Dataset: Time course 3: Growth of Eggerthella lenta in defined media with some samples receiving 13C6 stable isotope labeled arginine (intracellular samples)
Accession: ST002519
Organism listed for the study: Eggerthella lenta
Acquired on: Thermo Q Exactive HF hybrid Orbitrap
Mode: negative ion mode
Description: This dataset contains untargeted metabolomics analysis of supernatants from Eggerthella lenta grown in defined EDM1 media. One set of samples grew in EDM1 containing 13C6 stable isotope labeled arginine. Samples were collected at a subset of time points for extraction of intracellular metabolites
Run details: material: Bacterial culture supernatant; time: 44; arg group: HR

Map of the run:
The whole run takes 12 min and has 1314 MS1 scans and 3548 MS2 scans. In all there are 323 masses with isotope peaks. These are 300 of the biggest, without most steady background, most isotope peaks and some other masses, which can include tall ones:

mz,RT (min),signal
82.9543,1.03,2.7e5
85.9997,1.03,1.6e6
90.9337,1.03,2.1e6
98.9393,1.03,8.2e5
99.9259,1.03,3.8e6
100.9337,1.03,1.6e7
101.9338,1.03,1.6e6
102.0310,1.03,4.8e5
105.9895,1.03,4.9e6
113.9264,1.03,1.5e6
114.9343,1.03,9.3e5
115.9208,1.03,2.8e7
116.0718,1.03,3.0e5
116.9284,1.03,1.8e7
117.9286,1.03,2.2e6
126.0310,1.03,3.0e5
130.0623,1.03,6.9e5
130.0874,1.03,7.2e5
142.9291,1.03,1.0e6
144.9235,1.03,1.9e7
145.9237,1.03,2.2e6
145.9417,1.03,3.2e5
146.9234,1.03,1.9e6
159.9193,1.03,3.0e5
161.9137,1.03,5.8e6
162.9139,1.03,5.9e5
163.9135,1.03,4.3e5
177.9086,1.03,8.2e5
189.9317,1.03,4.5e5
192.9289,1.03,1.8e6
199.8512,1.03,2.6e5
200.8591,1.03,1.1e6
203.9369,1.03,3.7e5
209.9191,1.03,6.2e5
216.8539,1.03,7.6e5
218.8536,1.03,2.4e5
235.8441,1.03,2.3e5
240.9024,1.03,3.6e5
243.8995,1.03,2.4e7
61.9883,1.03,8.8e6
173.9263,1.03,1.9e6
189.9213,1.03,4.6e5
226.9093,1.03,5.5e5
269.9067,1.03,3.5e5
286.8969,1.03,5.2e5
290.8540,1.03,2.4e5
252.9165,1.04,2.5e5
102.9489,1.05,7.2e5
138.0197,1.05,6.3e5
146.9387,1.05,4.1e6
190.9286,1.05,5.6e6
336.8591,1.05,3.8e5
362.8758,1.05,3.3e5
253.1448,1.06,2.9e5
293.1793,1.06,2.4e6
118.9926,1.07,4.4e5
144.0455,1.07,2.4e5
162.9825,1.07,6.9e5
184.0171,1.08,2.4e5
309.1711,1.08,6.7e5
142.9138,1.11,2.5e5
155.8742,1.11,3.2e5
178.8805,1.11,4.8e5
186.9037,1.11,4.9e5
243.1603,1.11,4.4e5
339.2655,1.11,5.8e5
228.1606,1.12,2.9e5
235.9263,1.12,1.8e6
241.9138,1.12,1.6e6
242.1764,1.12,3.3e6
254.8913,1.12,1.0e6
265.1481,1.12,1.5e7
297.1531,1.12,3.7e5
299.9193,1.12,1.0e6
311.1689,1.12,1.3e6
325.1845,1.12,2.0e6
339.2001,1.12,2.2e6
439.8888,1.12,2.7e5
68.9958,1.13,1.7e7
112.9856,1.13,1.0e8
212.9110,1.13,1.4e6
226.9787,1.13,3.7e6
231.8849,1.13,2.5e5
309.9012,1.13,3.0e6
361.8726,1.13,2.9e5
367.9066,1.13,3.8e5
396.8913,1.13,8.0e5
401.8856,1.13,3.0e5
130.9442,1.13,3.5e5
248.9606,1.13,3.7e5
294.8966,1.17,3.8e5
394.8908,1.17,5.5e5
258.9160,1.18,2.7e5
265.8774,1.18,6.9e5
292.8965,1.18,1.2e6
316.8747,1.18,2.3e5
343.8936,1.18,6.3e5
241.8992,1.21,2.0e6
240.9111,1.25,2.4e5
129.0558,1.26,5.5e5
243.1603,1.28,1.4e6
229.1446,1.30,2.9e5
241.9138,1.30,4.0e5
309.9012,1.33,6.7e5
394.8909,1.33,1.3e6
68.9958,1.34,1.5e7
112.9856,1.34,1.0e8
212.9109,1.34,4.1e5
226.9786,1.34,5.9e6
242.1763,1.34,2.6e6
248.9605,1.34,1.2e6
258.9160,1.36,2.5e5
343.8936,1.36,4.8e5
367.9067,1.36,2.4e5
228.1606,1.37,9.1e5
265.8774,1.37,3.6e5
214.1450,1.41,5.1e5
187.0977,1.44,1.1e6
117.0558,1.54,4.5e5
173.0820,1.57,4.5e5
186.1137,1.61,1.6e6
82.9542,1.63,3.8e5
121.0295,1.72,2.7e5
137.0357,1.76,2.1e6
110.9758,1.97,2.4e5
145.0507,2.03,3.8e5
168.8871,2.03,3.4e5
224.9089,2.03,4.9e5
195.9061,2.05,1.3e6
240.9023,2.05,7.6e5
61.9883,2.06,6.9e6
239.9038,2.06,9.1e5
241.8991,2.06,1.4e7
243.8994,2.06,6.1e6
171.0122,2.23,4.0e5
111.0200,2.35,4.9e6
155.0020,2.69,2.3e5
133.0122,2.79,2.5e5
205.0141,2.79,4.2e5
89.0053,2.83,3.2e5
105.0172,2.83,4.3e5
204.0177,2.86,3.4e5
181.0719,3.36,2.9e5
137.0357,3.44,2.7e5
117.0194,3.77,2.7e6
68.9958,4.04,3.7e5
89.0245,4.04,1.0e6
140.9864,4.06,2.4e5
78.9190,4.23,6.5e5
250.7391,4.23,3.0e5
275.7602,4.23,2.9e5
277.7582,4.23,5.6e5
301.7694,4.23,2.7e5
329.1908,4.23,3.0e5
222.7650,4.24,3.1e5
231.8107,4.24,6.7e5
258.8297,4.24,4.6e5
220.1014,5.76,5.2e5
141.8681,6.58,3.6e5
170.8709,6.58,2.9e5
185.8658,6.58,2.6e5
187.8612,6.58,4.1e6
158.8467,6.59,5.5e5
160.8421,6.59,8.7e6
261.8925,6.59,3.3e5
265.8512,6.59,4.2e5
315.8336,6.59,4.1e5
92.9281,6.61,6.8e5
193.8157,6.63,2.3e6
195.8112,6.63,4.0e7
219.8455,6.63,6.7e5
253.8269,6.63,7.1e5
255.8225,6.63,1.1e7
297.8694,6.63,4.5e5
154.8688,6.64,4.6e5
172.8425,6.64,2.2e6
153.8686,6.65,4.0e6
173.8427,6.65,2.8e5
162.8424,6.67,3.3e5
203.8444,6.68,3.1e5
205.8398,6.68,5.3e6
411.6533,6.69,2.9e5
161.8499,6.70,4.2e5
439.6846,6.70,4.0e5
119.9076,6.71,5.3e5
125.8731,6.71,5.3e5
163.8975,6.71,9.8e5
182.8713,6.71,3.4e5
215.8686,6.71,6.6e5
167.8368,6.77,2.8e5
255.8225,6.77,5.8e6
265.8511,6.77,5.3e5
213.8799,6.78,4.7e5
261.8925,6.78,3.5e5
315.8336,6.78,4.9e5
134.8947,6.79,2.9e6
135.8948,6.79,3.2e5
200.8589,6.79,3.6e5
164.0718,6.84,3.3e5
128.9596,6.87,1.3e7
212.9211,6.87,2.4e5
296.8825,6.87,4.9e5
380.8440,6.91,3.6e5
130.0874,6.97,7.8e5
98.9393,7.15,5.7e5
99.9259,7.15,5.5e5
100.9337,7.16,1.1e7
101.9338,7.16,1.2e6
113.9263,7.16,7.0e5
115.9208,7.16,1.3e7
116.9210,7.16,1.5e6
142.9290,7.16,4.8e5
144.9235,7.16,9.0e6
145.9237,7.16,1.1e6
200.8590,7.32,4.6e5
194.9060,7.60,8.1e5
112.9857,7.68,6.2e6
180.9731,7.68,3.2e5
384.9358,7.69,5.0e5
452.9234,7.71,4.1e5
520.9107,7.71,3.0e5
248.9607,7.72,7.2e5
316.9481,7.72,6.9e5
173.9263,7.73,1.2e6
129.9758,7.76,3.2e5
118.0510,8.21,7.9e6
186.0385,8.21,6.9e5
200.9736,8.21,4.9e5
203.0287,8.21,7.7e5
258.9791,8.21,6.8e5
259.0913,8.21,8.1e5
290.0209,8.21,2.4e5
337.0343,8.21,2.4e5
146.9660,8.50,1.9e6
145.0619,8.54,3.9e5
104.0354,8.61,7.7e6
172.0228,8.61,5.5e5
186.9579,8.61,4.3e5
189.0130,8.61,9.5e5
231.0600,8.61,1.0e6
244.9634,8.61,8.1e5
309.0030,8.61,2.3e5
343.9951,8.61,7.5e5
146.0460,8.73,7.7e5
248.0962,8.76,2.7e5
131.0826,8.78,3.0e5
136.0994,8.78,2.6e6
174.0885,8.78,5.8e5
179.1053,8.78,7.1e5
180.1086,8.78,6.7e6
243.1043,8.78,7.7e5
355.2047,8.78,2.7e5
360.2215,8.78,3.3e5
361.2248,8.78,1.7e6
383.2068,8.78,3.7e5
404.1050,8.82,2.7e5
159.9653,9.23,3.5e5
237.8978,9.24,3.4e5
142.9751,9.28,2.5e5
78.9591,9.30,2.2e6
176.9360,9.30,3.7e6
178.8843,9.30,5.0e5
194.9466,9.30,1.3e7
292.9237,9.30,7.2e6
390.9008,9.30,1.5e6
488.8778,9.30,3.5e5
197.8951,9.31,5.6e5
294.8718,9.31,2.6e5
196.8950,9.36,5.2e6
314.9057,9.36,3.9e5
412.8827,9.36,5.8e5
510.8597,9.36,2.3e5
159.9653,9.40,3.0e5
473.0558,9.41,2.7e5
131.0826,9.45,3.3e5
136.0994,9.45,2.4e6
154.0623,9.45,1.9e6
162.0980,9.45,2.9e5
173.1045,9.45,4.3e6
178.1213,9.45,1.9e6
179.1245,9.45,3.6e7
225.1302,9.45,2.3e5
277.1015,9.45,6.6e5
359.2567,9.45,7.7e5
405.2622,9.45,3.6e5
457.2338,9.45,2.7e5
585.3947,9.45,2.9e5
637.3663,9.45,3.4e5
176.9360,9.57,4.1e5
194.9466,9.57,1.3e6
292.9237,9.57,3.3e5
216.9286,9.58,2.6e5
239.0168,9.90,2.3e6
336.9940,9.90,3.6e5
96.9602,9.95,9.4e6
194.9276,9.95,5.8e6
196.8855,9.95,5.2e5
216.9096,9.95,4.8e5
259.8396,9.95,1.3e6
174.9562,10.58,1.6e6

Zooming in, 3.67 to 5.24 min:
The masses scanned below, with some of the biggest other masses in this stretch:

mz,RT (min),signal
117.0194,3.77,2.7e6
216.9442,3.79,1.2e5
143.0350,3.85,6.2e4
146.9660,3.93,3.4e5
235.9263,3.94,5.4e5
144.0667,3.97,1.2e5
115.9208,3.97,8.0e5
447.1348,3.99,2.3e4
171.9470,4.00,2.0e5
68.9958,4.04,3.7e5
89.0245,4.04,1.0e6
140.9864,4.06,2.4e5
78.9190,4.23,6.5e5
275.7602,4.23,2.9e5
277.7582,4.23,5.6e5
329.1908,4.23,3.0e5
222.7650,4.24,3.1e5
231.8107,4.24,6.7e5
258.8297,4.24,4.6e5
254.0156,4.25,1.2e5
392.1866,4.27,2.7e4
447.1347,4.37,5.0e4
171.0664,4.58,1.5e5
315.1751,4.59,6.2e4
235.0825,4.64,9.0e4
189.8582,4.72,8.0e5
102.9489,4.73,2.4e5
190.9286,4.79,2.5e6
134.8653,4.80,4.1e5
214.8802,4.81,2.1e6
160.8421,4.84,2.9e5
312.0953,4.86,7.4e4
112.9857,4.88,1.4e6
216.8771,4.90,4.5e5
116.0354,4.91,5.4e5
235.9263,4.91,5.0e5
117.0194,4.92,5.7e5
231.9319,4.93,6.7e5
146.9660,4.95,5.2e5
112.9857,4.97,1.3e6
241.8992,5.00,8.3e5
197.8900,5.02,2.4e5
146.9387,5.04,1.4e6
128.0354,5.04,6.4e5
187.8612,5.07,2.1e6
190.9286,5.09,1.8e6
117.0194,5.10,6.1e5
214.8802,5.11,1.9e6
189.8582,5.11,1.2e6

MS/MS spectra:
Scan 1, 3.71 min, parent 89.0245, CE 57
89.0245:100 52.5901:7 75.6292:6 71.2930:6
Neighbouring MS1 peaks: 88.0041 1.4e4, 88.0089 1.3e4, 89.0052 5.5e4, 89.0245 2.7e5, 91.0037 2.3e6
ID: The ion is C3H5O3-. A better scan would help confirm this.

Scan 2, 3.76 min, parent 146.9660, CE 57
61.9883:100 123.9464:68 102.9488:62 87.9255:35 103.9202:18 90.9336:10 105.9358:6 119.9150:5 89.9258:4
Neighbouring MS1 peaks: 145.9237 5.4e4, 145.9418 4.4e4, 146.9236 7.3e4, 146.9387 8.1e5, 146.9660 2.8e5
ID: Likely inorganic or metal-containing ion. The spectrum may be mixed.

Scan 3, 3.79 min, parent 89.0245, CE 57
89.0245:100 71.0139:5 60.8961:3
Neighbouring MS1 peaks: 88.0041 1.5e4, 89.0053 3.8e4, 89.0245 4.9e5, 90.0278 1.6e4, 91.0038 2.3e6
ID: Tentative composition C3H5O3-.
Candidates for C3H6O3 [M-H]-, with the chance of each:
Dihydroxyacetone, O=C(CO)CO, p=0.15
Lactic acid, CC(O)C(=O)O, p=0.09
3,3-dihydroxypropanal, O=CCC(O)O, p=0.04
none of these, p=0.72
Peaks:
71.0139: C3H3O2- (H2O lost)
89.0245: C3H5O3- (precursor)

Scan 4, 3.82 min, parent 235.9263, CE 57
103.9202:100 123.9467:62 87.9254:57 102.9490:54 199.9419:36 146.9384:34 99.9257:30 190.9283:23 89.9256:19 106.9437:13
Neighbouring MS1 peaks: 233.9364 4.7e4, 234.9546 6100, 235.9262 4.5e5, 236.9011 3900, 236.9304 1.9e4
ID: Likely inorganic or metal-containing ion.

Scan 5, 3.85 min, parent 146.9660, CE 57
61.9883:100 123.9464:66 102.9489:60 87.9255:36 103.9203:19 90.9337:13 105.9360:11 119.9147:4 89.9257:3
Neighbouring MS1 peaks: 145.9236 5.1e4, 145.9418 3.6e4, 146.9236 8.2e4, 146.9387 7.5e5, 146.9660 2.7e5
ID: Likely inorganic or metal-containing ion. The spectrum may be mixed.

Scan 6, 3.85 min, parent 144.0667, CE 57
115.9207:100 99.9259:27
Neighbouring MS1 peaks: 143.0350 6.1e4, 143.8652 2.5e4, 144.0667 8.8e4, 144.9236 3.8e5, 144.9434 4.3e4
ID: The ion is C6H10NO3-. A better scan would help confirm this. Much of the strong signal is not assigned to this ion.

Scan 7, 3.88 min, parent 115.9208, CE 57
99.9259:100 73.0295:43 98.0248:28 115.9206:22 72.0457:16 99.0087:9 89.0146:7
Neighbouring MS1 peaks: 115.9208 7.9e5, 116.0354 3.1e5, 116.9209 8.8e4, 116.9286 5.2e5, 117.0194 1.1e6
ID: Unassigned.

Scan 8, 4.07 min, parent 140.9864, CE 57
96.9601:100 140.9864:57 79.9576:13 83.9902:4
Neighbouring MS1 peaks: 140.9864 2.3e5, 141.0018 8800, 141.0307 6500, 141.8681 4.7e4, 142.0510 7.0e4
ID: Ion C2H5O5S-, likely [M-H]- of C2H6O5S; structure open.
Candidates for C2H6O5S [M-H]-, with the chance of each:
2-hydroxyethyl hydrogen sulfate, O=S(=O)(O)OCCO, p=0.28
methoxymethyl hydrogen sulfate, COCOS(=O)(=O)O, p=0.08
1-hydroxyethyl hydrogen sulfate, CC(O)OS(=O)(=O)O, p=0.06
none of these, p=0.58
Peaks:
96.9601: HO4S- (C2H4O lost)
140.9864: C2H5O5S- (precursor)

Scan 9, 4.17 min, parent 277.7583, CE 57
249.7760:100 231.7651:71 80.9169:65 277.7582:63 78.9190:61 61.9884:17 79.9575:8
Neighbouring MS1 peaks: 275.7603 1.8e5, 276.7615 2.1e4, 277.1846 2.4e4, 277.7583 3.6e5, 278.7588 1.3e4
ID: Likely inorganic or metal-containing ion.

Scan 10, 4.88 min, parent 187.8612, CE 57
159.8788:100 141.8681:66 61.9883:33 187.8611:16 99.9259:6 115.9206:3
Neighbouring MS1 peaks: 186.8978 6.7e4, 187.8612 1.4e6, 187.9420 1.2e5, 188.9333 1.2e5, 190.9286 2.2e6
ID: Likely inorganic or metal-containing ion.

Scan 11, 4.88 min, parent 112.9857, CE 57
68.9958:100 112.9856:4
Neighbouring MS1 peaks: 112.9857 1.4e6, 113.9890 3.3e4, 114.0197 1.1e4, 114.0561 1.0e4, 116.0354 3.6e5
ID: [M-H]- of C2HF3O2; best candidate, uncertain: Trifluoroacetic acid, O=C(O)C(F)(F)F. Likely class: Carboxylic acids and derivatives. A better scan would help confirm this.
Candidates for C2HF3O2 [M-H]-, with the chance of each:
Trifluoroacetic acid, O=C(O)C(F)(F)F, p=0.55
2,2-difluoro-2-hydroxyacetyl fluoride, O=C(F)C(O)(F)F, p=0.05
difluoromethyl carbonofluoridate, O=C(F)OC(F)F, p=0.04
none of these, p=0.36
Peaks:
68.9958: CF3- (CO2 lost)
112.9856: C2F3O2- (precursor)

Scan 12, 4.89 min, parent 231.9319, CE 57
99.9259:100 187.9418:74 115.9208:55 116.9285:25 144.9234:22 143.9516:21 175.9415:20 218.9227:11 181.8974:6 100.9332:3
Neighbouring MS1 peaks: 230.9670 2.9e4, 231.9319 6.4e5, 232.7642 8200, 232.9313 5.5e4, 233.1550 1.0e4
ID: Likely inorganic or metal-containing ion.

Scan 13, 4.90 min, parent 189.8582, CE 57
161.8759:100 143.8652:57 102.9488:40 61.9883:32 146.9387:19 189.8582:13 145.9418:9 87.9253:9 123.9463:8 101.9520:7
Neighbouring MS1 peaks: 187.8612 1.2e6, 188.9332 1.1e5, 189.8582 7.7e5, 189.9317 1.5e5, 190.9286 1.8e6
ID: Likely inorganic or metal-containing ion.

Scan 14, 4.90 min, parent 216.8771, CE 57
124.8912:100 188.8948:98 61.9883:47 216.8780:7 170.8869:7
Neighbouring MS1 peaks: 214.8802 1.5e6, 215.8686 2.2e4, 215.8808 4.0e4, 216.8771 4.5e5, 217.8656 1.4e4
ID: Likely inorganic or metal-containing ion.

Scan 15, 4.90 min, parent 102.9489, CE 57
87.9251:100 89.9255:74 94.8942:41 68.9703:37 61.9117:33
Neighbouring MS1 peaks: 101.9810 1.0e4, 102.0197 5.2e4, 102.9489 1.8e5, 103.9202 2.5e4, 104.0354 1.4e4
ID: Likely inorganic or metal-containing ion.

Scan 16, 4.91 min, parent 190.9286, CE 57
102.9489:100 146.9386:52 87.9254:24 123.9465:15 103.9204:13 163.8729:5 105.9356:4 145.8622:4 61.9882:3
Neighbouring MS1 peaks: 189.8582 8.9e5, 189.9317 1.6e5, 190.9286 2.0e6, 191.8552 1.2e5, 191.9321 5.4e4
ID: Likely inorganic or metal-containing ion.

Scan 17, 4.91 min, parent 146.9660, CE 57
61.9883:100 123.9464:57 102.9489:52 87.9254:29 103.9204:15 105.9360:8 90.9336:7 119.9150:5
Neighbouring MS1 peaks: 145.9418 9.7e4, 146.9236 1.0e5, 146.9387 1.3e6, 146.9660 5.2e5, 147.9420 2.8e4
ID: Likely inorganic or metal-containing ion. The spectrum may be mixed.

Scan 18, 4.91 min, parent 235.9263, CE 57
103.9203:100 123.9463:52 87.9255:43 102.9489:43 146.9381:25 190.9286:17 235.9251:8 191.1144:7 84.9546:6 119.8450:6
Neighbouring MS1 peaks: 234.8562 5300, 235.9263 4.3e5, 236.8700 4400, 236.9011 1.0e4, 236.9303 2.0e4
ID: Likely inorganic or metal-containing ion.

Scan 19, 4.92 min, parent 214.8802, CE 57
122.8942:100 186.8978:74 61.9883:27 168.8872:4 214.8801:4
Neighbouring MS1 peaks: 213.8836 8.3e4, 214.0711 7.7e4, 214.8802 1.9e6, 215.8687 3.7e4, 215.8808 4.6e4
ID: Likely inorganic or metal-containing ion.

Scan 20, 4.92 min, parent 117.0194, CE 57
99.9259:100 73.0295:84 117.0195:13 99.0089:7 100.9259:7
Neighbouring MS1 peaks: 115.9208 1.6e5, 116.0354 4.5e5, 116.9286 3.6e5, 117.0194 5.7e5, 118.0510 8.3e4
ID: [M-H]- of C4H6O4, probably Succinic acid, O=C(O)CCC(=O)O.

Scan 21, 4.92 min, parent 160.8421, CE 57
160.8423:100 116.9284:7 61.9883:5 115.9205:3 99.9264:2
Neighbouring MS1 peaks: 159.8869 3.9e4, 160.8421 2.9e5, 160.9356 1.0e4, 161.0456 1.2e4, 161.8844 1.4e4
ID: Likely inorganic or metal-containing ion.

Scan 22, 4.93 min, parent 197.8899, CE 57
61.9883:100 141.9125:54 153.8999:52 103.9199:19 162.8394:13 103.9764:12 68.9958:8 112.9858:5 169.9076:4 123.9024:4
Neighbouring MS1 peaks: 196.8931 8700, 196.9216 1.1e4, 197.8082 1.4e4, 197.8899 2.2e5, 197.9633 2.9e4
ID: Likely inorganic or metal-containing ion.

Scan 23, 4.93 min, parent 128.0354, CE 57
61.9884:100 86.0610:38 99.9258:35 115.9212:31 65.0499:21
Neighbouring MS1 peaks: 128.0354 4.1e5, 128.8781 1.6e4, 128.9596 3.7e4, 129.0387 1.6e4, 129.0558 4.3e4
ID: Tentative composition C5H6NO3-. Much of the strong signal is not assigned to this ion.

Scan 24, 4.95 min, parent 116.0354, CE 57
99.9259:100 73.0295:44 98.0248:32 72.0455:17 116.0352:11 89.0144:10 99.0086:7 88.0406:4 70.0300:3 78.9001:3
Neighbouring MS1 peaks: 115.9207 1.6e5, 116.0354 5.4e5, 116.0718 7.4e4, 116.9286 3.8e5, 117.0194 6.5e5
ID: The ion is C4H6NO3-.

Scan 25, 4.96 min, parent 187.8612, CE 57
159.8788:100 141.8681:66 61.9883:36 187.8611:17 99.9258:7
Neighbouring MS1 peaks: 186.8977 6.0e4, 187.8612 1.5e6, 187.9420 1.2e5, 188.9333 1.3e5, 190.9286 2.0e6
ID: Likely inorganic or metal-containing ion.

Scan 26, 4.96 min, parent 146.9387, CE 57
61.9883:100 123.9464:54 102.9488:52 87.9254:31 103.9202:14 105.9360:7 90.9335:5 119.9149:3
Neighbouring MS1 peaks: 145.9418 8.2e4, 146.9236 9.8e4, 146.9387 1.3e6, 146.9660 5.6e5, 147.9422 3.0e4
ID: Likely inorganic or metal-containing ion.

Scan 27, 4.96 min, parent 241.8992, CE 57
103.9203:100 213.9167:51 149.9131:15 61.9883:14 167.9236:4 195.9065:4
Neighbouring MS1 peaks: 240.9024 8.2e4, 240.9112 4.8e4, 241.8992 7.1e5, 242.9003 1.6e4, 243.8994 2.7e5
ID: Likely inorganic or metal-containing ion.

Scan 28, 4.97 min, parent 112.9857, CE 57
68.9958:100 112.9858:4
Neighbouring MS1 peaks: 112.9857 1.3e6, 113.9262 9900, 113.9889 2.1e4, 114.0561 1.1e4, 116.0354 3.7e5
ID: [M-H]- of C2HF3O2, probably Trifluoroacetic acid, O=C(O)C(F)(F)F. A better scan would help confirm this.
Candidates for C2HF3O2 [M-H]-, with the chance of each:
Trifluoroacetic acid, O=C(O)C(F)(F)F, p=0.76
none of these, p=0.24
Peaks:
68.9958: CF3- (CO2 lost)
112.9858: C2F3O2- (precursor)

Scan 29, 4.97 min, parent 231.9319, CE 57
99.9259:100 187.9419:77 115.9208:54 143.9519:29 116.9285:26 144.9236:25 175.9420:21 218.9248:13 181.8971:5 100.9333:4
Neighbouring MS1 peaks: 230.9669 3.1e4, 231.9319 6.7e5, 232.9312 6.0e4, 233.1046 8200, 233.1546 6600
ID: Likely inorganic or metal-containing ion.

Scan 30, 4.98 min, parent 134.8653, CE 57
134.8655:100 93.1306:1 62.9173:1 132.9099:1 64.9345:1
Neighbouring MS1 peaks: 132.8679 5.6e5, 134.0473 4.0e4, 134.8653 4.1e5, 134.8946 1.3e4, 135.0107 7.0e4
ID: Likely inorganic or metal-containing ion.

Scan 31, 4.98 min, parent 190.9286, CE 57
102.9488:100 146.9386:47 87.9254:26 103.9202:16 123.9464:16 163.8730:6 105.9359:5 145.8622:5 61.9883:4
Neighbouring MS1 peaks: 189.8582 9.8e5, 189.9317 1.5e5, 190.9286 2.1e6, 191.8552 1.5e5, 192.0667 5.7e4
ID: Likely inorganic or metal-containing ion.

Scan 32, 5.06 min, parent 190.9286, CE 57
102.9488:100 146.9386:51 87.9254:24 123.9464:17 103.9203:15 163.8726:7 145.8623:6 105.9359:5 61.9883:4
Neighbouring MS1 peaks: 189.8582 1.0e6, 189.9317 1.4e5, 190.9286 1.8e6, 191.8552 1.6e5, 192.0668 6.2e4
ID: Likely inorganic or metal-containing ion.

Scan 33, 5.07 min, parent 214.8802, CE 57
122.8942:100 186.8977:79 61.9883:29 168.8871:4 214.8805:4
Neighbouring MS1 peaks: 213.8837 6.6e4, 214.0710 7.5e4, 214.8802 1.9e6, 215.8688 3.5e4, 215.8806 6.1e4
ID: Likely inorganic or metal-containing ion.

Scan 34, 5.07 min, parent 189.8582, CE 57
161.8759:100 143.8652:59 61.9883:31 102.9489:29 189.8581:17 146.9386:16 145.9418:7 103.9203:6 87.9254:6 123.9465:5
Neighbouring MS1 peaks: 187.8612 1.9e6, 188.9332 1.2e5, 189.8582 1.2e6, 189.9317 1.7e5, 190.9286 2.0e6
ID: Likely inorganic or metal-containing ion.

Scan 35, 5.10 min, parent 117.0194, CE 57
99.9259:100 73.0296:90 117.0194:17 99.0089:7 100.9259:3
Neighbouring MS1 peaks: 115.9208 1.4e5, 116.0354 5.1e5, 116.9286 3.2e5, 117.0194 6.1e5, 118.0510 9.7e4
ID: [M-H]- of C4H6O4, probably Succinic acid, O=C(O)CCC(=O)O.

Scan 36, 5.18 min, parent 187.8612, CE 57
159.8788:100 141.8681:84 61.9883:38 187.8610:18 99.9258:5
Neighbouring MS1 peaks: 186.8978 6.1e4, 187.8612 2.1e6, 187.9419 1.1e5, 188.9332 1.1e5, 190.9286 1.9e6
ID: Likely inorganic or metal-containing ion.

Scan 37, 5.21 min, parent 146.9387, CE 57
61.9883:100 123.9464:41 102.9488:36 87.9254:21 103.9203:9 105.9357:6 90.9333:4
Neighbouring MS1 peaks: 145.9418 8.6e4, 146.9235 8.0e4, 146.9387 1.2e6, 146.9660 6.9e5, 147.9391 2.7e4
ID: Likely inorganic or metal-containing ion.

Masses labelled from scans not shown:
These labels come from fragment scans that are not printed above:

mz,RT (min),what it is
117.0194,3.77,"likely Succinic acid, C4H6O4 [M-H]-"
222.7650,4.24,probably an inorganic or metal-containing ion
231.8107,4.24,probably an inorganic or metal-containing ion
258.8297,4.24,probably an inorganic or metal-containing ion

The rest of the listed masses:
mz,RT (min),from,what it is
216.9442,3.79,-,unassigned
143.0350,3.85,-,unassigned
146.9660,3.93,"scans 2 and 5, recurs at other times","probably an inorganic or metal-containing ion (perhaps background, or a peak's tail)"
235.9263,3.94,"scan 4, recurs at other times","probably an inorganic or metal-containing ion (perhaps background, or a peak's tail)"
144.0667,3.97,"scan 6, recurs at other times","probably C6H10NO3- (the spectrum may be mixed) (perhaps background, or a peak's tail)"
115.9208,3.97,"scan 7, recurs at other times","unassigned (perhaps background, or a peak's tail)"
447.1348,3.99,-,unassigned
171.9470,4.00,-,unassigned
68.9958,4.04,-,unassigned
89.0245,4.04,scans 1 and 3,probably C3H5O3-
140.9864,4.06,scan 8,probably C2H6O5S [M-H]-
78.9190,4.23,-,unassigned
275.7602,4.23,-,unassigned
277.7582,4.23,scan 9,probably an inorganic or metal-containing ion
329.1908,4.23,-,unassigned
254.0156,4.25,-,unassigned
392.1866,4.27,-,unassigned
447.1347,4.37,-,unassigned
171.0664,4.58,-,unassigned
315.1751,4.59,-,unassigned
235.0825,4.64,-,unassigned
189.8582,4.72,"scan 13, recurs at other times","probably an inorganic or metal-containing ion (perhaps background, or a peak's tail)"
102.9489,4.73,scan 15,probably an inorganic or metal-containing ion
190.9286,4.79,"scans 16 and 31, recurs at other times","probably an inorganic or metal-containing ion (perhaps background, or a peak's tail)"
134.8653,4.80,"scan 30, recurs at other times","probably an inorganic or metal-containing ion (perhaps background, or a peak's tail)"
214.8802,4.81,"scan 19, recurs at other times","probably an inorganic or metal-containing ion (perhaps background, or a peak's tail)"
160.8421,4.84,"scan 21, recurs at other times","probably an inorganic or metal-containing ion (perhaps background, or a peak's tail)"
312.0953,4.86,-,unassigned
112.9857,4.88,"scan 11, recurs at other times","tentatively Trifluoroacetic acid, C2HF3O2 [M-H]-, usually a lab contaminant (perhaps background, or a peak's tail)"
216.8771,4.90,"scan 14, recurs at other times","probably an inorganic or metal-containing ion (perhaps background, or a peak's tail)"
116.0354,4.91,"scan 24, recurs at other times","probably C4H6NO3- (perhaps background, or a peak's tail)"
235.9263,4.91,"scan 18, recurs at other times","probably an inorganic or metal-containing ion (perhaps background, or a peak's tail)"
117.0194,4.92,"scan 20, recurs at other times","likely Succinic acid, C4H6O4 [M-H]- (perhaps background, or a peak's tail)"
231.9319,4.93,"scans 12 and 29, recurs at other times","probably an inorganic or metal-containing ion (perhaps background, or a peak's tail)"
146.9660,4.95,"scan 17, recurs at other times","probably an inorganic or metal-containing ion (perhaps background, or a peak's tail)"
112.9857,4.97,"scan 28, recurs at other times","likely Trifluoroacetic acid, C2HF3O2 [M-H]-, usually a lab contaminant (perhaps background, or a peak's tail)"
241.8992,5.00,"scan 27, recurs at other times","probably an inorganic or metal-containing ion (perhaps background, or a peak's tail)"
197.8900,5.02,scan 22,probably an inorganic or metal-containing ion
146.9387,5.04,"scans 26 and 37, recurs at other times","probably an inorganic or metal-containing ion (perhaps background, or a peak's tail)"
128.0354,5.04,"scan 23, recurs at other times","tentatively C5H6NO3- (the spectrum may be mixed) (perhaps background, or a peak's tail)"
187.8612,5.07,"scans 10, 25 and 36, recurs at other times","probably an inorganic or metal-containing ion (perhaps background, or a peak's tail)"
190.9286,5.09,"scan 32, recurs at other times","probably an inorganic or metal-containing ion (perhaps background, or a peak's tail)"
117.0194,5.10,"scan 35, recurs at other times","likely Succinic acid, C4H6O4 [M-H]- (perhaps background, or a peak's tail)"
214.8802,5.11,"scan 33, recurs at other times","probably an inorganic or metal-containing ion (perhaps background, or a peak's tail)"
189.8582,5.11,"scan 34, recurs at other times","probably an inorganic or metal-containing ion (perhaps background, or a peak's tail)"